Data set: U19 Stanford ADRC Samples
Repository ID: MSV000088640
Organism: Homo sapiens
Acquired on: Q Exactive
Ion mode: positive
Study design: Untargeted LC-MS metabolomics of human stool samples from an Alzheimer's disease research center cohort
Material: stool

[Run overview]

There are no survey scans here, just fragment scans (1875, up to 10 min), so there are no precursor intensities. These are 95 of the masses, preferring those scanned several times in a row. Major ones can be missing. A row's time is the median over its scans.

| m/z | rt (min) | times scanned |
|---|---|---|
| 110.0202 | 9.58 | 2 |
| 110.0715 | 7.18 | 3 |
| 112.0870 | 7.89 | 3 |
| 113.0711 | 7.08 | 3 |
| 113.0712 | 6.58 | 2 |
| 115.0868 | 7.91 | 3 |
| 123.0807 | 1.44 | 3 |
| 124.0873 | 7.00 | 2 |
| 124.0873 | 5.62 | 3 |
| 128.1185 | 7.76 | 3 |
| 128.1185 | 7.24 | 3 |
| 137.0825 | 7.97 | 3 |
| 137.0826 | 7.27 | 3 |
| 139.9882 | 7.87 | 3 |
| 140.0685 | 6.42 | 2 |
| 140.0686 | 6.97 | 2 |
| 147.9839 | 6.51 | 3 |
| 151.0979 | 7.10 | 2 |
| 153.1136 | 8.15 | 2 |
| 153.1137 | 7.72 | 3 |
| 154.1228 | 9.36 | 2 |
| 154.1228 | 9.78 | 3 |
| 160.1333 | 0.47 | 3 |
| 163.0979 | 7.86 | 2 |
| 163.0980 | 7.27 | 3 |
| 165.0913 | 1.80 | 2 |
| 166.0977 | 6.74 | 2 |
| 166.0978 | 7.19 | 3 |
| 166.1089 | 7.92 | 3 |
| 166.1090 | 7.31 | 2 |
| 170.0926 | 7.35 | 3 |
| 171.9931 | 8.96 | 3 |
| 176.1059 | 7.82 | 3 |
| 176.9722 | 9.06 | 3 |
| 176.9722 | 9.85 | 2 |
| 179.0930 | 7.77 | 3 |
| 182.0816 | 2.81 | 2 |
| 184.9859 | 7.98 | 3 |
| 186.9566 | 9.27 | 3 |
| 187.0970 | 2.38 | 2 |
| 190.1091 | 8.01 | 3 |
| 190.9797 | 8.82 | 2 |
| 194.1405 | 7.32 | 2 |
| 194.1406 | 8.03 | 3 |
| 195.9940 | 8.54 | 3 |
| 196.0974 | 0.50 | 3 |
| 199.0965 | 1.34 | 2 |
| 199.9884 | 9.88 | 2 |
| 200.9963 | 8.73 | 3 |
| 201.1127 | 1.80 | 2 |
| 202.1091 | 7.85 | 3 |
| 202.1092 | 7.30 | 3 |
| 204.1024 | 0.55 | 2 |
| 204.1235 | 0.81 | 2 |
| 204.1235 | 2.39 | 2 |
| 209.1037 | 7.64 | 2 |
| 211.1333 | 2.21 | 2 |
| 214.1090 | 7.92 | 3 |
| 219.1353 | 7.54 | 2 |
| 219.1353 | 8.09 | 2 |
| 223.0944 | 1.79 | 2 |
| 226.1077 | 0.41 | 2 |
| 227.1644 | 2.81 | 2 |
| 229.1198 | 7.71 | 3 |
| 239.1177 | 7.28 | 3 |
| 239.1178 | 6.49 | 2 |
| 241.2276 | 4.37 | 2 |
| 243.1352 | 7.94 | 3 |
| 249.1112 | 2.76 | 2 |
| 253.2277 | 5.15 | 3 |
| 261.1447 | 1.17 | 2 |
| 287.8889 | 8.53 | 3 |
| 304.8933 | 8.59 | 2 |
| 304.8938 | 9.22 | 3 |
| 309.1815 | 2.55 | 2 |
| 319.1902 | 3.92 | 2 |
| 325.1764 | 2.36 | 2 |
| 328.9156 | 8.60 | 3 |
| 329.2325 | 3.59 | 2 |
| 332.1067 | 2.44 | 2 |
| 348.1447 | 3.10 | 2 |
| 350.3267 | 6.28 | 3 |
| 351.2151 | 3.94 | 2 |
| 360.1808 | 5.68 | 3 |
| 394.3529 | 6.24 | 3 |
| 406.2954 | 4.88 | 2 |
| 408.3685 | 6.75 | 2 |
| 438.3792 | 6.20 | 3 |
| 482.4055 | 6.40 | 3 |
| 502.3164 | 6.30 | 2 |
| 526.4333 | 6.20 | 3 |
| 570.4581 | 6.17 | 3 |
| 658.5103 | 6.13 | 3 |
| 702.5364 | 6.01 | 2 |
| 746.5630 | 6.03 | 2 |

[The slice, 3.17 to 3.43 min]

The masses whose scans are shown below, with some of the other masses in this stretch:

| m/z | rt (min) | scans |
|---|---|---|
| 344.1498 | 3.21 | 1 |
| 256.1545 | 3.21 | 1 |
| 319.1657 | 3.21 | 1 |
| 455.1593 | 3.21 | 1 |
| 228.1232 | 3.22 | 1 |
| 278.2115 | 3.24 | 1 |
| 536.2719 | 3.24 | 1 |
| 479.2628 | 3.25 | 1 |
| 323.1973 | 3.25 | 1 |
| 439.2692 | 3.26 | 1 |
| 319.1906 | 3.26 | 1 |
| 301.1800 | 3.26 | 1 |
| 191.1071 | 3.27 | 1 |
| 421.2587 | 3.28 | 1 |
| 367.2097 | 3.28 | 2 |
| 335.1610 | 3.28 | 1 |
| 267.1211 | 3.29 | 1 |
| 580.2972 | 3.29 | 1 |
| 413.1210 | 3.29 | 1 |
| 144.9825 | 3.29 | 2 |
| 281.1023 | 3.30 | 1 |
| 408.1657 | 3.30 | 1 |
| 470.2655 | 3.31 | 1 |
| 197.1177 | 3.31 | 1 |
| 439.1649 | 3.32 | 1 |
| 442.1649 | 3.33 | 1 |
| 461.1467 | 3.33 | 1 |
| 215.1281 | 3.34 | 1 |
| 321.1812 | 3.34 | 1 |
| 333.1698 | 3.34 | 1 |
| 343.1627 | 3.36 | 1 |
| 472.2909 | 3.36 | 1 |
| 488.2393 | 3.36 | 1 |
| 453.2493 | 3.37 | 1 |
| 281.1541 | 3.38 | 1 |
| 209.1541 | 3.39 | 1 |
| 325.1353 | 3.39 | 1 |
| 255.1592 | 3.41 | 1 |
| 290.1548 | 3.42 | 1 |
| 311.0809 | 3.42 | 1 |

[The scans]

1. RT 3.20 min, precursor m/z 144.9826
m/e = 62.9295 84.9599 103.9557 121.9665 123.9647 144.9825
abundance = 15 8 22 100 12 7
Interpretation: Likely inorganic or metal-containing ion. (p = 0.80)

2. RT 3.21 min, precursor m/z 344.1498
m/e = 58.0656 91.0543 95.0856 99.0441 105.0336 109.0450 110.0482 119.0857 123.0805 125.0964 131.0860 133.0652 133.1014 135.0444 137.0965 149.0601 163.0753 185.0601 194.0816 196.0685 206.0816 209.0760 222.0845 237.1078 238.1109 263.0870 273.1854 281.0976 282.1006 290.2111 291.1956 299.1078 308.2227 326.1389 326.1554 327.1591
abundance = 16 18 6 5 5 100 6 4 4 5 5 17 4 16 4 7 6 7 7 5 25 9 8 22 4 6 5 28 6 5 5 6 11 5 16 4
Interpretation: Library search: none. No confident formula. Small ions: 131.0860 C10H11+, 95.0856 C7H11+, 91.0543 C7H7+, 58.0656 C3H8N+. Possible markers: 91.0543 (benzyl or tropylium).

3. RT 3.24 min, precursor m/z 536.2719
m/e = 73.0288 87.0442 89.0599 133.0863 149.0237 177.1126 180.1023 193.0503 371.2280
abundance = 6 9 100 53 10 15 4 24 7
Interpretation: C24H42NO12+; most likely C24H38O12 as [M+NH4]+. No structure assigned. (p = 0.97).
Peak assignments:
371.2280 C16H35O9+
193.0503 C10H9O4+
180.1023 C10H14NO2+
177.1126 C8H17O4+
149.0237 C8H5O3+
133.0863 C6H13O3+
89.0599 C4H9O2+
87.0442 C4H7O2+
73.0288 C3H5O2+
Chance of each structure for C24H38O12 [M+NH4]+:
16% O=C(O)c1ccccc1C(=O)OCCOCCOCCOCCOCCOCCOCCOCCO (in silico)
3% O=C(OCCOCCOCCOCCO)c1ccccc1C(=O)OCCOCCOCCOCCO
81% something else

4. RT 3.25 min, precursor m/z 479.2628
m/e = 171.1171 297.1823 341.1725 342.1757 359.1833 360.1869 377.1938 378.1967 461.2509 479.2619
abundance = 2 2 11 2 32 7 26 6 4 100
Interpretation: C24H40NaO8+; most likely C24H40O8 as [M+Na]+. No structure assigned. (p = 0.84). Class: Fatty Acyls.
Peak assignments:
479.2619 precursor
461.2509 C24H38NaO7+
377.1938 C19H30NaO6+
359.1833 C19H28NaO5+
297.1823 C18H26NaO2+
171.1171 C13H15+
Chance of each structure for C24H40O8 [M+Na]+:
6% CCC(C)C(=O)OC1CC(C)C(O)C2(O)C=CC(C)C(CCC(O)CC(O)CC(=O)O)C12 (in silico)
5% CCC(C)C(=O)OC1CC(C)C(O)C2=CC(O)C(C)C(CCC(O)CC(O)CC(=O)O)C21 (in silico)
89% something else

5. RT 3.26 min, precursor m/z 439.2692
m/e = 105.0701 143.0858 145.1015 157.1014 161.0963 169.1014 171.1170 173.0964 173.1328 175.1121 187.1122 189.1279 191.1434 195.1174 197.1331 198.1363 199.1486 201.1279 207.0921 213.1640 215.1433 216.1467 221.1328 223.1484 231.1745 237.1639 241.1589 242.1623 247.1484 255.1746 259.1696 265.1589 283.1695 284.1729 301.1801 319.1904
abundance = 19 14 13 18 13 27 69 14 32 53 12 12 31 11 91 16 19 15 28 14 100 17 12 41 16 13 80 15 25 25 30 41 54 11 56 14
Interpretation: Best ion formula, uncertain: C24H39O7+. (p = 0.62).
Peak assignments:
319.1904 C19H27O4+
259.1696 C17H23O2+
241.1589 C17H21O+
237.1639 C18H21+
231.1745 C16H23O+
223.1484 C17H19+
221.1328 C17H17+
215.1433 C15H19O+
213.1640 C16H21+
201.1279 C14H17O+
199.1486 C15H19+
197.1331 C15H17+
195.1174 C15H15+
191.1434 C13H19O+
189.1279 C13H17O+
187.1122 C13H15O+
175.1121 C12H15O+
173.1328 C13H17+
173.0964 C12H13O+
171.1170 C13H15+
169.1014 C13H13+
161.0963 C11H13O+
157.1014 C12H13+
145.1015 C11H13+
143.0858 C11H11+
105.0701 C8H9+
Chance of each structure for C24H38O7 [M+H]+:
20% CCC(C)C(=O)OC1CC(O)C=C2C=CC(C)C(CCC(O)CC(O)CC(=O)O)C21C
10% CCC(C)C(=O)OC1CC(CO)C=C2C=CC(C)C(CCC(O)CC(O)CC(=O)O)C21
6% CCC(C)C(=O)OC1CC(C)C(O)C2=CC(O)C(C)C(CCC3CC(O)CC(=O)O3)C21
64% something else

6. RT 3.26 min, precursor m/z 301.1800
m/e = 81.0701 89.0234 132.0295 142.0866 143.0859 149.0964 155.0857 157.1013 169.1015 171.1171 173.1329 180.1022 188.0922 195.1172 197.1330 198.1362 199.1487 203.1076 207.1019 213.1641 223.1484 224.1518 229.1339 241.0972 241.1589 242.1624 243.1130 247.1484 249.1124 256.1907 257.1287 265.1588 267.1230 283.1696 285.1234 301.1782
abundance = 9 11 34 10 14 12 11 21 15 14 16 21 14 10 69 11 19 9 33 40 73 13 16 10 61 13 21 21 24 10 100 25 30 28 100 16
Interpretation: The ion is C19H25O3+. (p = 0.92).
Peak assignments:
301.1782 precursor
283.1696 C19H23O2+
265.1588 C19H21O+
247.1484 C19H19+
241.1589 C17H21O+
223.1484 C17H19+
213.1641 C16H21+
207.1019 C12H15O3+
203.1076 C13H15O2+
199.1487 C15H19+
197.1330 C15H17+
195.1172 C15H15+
173.1329 C13H17+
171.1171 C13H15+
169.1015 C13H13+
157.1013 C12H13+
155.0857 C12H11+
149.0964 C10H13O+
143.0859 C11H11+
89.0234 C3H5O3+
81.0701 C6H9+
Chance of each structure for C19H24O3 [M+H]+:
14% Cc1ccc2c(c1)C=CC(C)C2CCC1CC(O)CC(=O)O1
7% CC12CC3OC34C(CCC3=CC(=O)CCC34C)C1CCC2=O
79% something else

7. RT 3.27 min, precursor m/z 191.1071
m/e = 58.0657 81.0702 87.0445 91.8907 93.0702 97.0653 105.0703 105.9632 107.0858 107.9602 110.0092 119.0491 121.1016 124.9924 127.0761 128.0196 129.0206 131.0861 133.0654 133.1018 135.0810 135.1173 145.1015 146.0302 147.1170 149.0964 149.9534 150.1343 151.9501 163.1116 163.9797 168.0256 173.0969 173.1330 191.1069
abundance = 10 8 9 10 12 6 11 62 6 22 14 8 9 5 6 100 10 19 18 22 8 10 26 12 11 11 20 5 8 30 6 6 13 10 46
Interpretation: The ion is C12H15O2+. Much of the strong signal is not assigned to this ion.

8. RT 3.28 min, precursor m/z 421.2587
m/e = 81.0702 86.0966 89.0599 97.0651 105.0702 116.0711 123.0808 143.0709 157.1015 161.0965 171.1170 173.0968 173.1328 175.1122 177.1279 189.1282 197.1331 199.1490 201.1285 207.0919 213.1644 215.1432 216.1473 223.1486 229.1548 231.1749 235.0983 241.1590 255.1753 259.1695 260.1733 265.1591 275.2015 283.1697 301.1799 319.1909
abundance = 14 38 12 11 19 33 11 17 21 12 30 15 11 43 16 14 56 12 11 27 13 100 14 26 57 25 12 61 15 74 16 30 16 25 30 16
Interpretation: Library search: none. No confident formula. Losses from the precursor: C6H10O4 to 275.2015. Small ions: 173.1328 C13H17+, 171.1170 C13H15+, 157.1015 C12H13+, 143.0709 C7H11O3+, 123.0808 C8H11O+, 116.0711 C5H10NO2+, 105.0702 C8H9+, 97.0651 C6H9O+, 89.0599 C4H9O2+, 86.0966 C5H12N+, 81.0702 C6H9+. Possible markers: 86.0966 (leucine or isoleucine immonium).

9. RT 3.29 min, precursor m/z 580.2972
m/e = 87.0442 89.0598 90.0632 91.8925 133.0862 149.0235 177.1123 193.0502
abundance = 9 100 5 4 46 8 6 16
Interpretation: C26H46NO13+; most likely C26H42O13 as [M+NH4]+. No structure assigned. (p = 0.96).
Peak assignments:
193.0502 C10H9O4+
177.1123 C8H17O4+
149.0235 C8H5O3+
133.0862 C6H13O3+
89.0598 C4H9O2+
87.0442 C4H7O2+
Chance of each structure for C26H42O13 [M+NH4]+:
16% O=C(O)c1ccccc1C(=O)OCCOCCOCCOCCOCCOCCOCCOCCOCCO (in silico)
84% something else

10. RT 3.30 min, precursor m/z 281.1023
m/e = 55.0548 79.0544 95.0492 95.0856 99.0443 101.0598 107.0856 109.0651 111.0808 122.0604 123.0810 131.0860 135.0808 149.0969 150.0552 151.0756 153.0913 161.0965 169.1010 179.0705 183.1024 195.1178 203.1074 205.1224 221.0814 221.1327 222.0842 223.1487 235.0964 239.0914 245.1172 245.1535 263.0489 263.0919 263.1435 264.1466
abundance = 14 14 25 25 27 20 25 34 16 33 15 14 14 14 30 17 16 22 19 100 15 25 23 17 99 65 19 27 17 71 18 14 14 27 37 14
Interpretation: The ion is C14H17O6+. (p = 0.97).
Peak assignments:
263.0919 C14H15O5+
239.0914 C12H15O5+
235.0964 C13H15O4+
221.0814 C12H13O4+
203.1074 C13H15O2+
183.1024 C10H15O3+
179.0705 C10H11O3+
169.1010 C13H13+
161.0965 C11H13O+
153.0913 C9H13O2+
151.0756 C9H11O2+
149.0969 C10H13O+
135.0808 C9H11O+
131.0860 C10H11+
123.0810 C8H11O+
111.0808 C7H11O+
109.0651 C7H9O+
107.0856 C8H11+
101.0598 C5H9O2+
99.0443 C5H7O2+
95.0856 C7H11+
95.0492 C6H7O+
79.0544 C6H7+
55.0548 C4H7+

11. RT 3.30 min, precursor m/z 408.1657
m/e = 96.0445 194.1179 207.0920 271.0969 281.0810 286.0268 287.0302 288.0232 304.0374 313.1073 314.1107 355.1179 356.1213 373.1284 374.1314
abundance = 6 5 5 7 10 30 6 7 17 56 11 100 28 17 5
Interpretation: C20H26NO8+; most likely C20H22O8 as [M+NH4]+. No structure assigned. (p = 0.97).
Peak assignments:
373.1284 C20H21O7+
355.1179 C20H19O6+
313.1073 C18H17O5+
281.0810 C17H13O4+
271.0969 C16H15O4+
194.1179 C11H16NO2+
Chance of each structure for C20H22O8 [M+NH4]+:
34% COc1cc(CCC(=O)O)cc(-c2cc(CCC(=O)O)cc(OC)c2O)c1O
5% COc1ccc(-c2c(C(=O)O)cc(OC)c(OC)c2OC)c(CCC(=O)O)c1
61% something else

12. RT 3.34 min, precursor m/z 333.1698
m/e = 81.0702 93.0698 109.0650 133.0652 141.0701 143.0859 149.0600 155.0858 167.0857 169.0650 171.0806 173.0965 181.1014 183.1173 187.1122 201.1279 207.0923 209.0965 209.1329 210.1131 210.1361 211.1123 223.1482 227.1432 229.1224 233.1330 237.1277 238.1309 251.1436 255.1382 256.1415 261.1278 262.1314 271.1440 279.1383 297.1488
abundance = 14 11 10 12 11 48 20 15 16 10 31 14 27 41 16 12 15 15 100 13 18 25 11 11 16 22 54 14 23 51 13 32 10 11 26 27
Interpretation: Best ion formula, uncertain: C19H25O5+. (p = 0.63).
Peak assignments:
297.1488 C19H21O3+
279.1383 C19H19O2+
261.1278 C19H17O+
255.1382 C17H19O2+
251.1436 C18H19O+
237.1277 C17H17O+
233.1330 C18H17+
229.1224 C15H17O2+
227.1432 C16H19O+
223.1482 C17H19+
211.1123 C15H15O+
209.1329 C16H17+
201.1279 C14H17O+
187.1122 C13H15O+
183.1173 C14H15+
181.1014 C14H13+
173.0965 C12H13O+
171.0806 C12H11O+
169.0650 C12H9O+
167.0857 C13H11+
155.0858 C12H11+
149.0600 C9H9O2+
143.0859 C11H11+
141.0701 C11H9+
133.0652 C9H9O+
109.0650 C7H9O+
93.0698 C7H9+
81.0702 C6H9+

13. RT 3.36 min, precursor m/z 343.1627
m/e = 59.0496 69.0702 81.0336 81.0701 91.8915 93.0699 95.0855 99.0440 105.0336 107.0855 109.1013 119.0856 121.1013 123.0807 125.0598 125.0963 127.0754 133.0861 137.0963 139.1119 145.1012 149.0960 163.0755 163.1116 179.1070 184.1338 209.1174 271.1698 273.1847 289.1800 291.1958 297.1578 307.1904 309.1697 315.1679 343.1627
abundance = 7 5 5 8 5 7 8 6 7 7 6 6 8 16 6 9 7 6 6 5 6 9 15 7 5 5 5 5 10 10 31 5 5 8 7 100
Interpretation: Best ion formula, uncertain: C17H24N2NaO4+. (p = 0.51).
Peak assignments:
343.1627 precursor
315.1679 C16H24N2NaO3+
297.1578 C16H22N2NaO2+
209.1174 C12H17O3+
184.1338 C10H18NO2+
179.1070 C11H15O2+
163.1116 C11H15O+
163.0755 C10H11O2+
149.0960 C10H13O+
145.1012 C11H13+
139.1119 C9H15O+
137.0963 C9H13O+
127.0754 C7H11O2+
125.0963 C8H13O+
125.0598 C7H9O2+
123.0807 C8H11O+
121.1013 C9H13+
119.0856 C9H11+
109.1013 C8H13+
107.0855 C8H11+
105.0336 C7H5O+
99.0440 C5H7O2+
95.0855 C7H11+
93.0699 C7H9+
81.0701 C6H9+
81.0336 C5H5O+
69.0702 C5H9+
59.0496 C3H7O+
Chance of each structure for C17H24N2O4 [M+Na]+:
18% COC(=O)C(Cc1ccccc1)NC(=O)C(CC(C)C)NC=O
82% something else

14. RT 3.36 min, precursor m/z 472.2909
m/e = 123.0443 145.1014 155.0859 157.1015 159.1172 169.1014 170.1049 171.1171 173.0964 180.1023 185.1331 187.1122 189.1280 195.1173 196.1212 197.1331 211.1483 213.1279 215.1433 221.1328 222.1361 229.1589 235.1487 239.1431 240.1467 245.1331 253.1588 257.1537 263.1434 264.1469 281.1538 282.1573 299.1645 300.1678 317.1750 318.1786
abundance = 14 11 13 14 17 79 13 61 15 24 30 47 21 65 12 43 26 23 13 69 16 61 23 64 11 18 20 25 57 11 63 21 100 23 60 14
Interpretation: Best ion formula, uncertain: C24H42NO8+. (p = 0.60).
Peak assignments:
257.1537 C17H21O2+
253.1588 C18H21O+
245.1331 C19H17+
239.1431 C17H19O+
235.1487 C18H19+
229.1589 C16H21O+
221.1328 C17H17+
215.1433 C15H19O+
213.1279 C15H17O+
211.1483 C16H19+
197.1331 C15H17+
195.1173 C15H15+
189.1280 C13H17O+
187.1122 C13H15O+
185.1331 C14H17+
180.1023 C10H14NO2+
173.0964 C12H13O+
171.1171 C13H15+
169.1014 C13H13+
159.1172 C12H15+
157.1015 C12H13+
155.0859 C12H11+
145.1014 C11H13+
123.0443 C7H7O2+

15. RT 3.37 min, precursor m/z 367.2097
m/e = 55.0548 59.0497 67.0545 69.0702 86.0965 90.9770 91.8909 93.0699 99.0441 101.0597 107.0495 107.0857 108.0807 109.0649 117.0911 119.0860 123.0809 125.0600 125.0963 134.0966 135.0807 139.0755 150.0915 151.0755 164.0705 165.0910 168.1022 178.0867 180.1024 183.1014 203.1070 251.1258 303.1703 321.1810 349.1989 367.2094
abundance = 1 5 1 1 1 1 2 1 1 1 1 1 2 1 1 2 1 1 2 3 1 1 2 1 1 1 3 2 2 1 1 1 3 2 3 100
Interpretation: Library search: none. No confident formula. Losses from the precursor: H2O to 349.1989. Small ions: 150.0915 C9H12NO+, 135.0807 C9H11O+, 134.0966 C9H12N+, 125.0963 C8H13O+, 125.0600 C7H9O2+, 123.0809 C8H11O+, 119.0860 C9H11+, 117.0911 C6H13O2+, 109.0649 C7H9O+, 108.0807 C7H10N+, 107.0857 C8H11+, 107.0495 C7H7O+, 101.0597 C5H9O2+, 99.0441 C5H7O2+, 93.0699 C7H9+, 86.0965 C5H12N+, 69.0702 C5H9+, 67.0545 C5H7+, 59.0497 C3H7O+, 55.0548 C4H7+. Possible markers: 86.0965 (leucine or isoleucine immonium).

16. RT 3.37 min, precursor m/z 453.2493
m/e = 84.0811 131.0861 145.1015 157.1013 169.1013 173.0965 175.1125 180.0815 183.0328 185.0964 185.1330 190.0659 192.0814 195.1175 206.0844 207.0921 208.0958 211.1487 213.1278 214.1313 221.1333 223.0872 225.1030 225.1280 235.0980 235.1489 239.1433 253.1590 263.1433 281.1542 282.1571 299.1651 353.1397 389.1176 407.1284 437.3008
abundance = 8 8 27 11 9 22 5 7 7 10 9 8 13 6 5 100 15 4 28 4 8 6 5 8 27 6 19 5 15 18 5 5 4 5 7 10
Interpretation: C24H37O8+; most likely C24H36O8 as [M+H]+. No structure assigned.

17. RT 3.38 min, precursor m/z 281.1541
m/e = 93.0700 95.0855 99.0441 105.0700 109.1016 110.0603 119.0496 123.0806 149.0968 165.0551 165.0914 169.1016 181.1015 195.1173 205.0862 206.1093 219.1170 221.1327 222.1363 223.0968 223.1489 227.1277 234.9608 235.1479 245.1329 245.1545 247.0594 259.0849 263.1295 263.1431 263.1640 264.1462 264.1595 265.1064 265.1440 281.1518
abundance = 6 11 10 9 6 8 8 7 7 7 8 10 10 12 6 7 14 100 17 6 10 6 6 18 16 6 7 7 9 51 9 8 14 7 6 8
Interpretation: The ion is C19H21O2+. (p = 0.98).
Peak assignments:
281.1518 precursor
263.1431 C19H19O+
245.1329 C19H17+
235.1479 C18H19+
223.1489 C17H19+
221.1327 C17H17+
219.1170 C17H15+
195.1173 C15H15+
181.1015 C14H13+
169.1016 C13H13+
165.0914 C10H13O2+
149.0968 C10H13O+
123.0806 C8H11O+
119.0496 C8H7O+
109.1016 C8H13+
105.0700 C8H9+
99.0441 C5H7O2+
95.0855 C7H11+
93.0700 C7H9+

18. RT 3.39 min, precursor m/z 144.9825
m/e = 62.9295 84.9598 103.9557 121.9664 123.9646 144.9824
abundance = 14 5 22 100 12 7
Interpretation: Likely inorganic or metal-containing ion. (p = 0.80)

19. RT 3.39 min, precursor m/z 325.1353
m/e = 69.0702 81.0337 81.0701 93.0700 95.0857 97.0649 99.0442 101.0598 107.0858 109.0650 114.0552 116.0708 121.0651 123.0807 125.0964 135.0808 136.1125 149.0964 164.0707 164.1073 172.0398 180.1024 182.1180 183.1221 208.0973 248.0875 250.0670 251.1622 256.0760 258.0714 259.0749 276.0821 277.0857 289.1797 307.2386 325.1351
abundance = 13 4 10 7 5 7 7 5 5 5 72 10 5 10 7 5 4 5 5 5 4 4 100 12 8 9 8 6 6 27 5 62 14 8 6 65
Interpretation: C19H18FN2O2+; most likely C19H17FN2O2 as [M+H]+. No structure assigned. (p = 0.80).
Peak assignments:
325.1351 precursor
276.0821 C18H11FNO+
258.0714 C18H9FN+
250.0670 C16H9FNO+
248.0875 C17H11FN+
180.1024 C10H14NO2+
172.0398 C10H6NO2+
164.1073 C10H14NO+
164.0707 C9H10NO2+
149.0964 C10H13O+
135.0808 C9H11O+
125.0964 C8H13O+
123.0807 C8H11O+
121.0651 C8H9O+
116.0708 C5H10NO2+
114.0552 C5H8NO2+
109.0650 C7H9O+
107.0858 C8H11+
101.0598 C5H9O2+
99.0442 C5H7O2+
97.0649 C6H9O+
95.0857 C7H11+
93.0700 C7H9+
81.0701 C6H9+
81.0337 C5H5O+
69.0702 C5H9+
Chance of each structure for C19H17FN2O2 [M+H]+:
43% CNCCCC1(c2ccc(F)cc2)OC(=O)c2cc(C#N)ccc21
4% CNC(=O)CCC1(c2ccc(F)cc2)OCc2cc(C#N)ccc21
53% something else

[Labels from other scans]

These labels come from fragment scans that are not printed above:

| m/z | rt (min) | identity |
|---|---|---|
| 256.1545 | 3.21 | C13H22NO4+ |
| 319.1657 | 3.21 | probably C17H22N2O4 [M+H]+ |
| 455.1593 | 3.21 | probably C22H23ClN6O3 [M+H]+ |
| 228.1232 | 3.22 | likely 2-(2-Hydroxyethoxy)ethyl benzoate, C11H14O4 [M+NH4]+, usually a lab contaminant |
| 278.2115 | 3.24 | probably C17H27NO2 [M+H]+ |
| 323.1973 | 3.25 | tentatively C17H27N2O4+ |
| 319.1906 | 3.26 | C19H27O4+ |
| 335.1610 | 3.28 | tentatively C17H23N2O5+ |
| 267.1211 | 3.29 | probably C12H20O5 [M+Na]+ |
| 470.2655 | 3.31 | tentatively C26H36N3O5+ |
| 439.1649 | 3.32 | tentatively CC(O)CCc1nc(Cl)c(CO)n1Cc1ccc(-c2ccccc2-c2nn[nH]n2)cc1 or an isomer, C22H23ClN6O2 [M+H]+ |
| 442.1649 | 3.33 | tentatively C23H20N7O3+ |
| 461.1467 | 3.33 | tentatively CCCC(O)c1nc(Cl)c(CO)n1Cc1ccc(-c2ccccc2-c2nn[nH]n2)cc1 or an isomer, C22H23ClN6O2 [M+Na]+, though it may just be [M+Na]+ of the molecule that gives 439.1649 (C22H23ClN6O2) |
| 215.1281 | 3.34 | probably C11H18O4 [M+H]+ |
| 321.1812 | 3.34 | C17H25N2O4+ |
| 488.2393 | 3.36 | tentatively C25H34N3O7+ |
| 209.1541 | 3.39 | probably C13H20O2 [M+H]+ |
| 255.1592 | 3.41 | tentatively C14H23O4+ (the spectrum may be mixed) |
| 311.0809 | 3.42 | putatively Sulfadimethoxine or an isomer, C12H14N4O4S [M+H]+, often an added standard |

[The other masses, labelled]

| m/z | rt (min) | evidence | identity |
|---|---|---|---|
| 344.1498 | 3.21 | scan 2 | unknown |
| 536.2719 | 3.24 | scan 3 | probably C24H38O12 [M+NH4]+ |
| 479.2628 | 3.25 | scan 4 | probably C24H40O8 [M+Na]+ |
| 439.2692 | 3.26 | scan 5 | tentatively C24H39O7+ |
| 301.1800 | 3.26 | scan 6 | C19H25O3+ |
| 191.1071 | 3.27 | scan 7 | probably C12H15O2+ (the spectrum may be mixed) |
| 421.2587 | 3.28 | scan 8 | unknown |
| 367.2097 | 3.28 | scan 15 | unknown |
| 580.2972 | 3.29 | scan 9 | probably C26H42O13 [M+NH4]+ |
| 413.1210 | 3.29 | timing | probably [M+Na]+ of the molecule that gives 408.1657 (C20H22O8) |
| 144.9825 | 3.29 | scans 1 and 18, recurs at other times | probably an inorganic or metal-containing ion (perhaps background, or a peak's tail) |
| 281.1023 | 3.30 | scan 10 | C14H17O6+ |
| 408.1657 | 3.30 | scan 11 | probably C20H22O8 [M+NH4]+ |
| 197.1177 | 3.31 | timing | probably [M+H-H2O]+ of the molecule that gives 215.1281 (C11H18O4) |
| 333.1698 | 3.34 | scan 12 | tentatively C19H25O5+ |
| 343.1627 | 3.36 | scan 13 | tentatively C17H24N2NaO4+ |
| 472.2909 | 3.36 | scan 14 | tentatively C24H42NO8+ |
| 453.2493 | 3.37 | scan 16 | probably C24H36O8 [M+H]+ |
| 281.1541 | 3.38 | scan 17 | C19H21O2+ |
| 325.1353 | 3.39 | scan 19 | probably C19H17FN2O2 [M+H]+ |
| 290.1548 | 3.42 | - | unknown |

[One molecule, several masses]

- At 3.30 min, 2 masses probably come from one molecule, C20H22O8: 408.1657 [M+NH4]+ and 413.1210 [M+Na]+.
- At 3.34 min, 2 masses probably come from one molecule, C11H18O4: 215.1281 [M+H]+ and 197.1177 [M+H-H2O]+.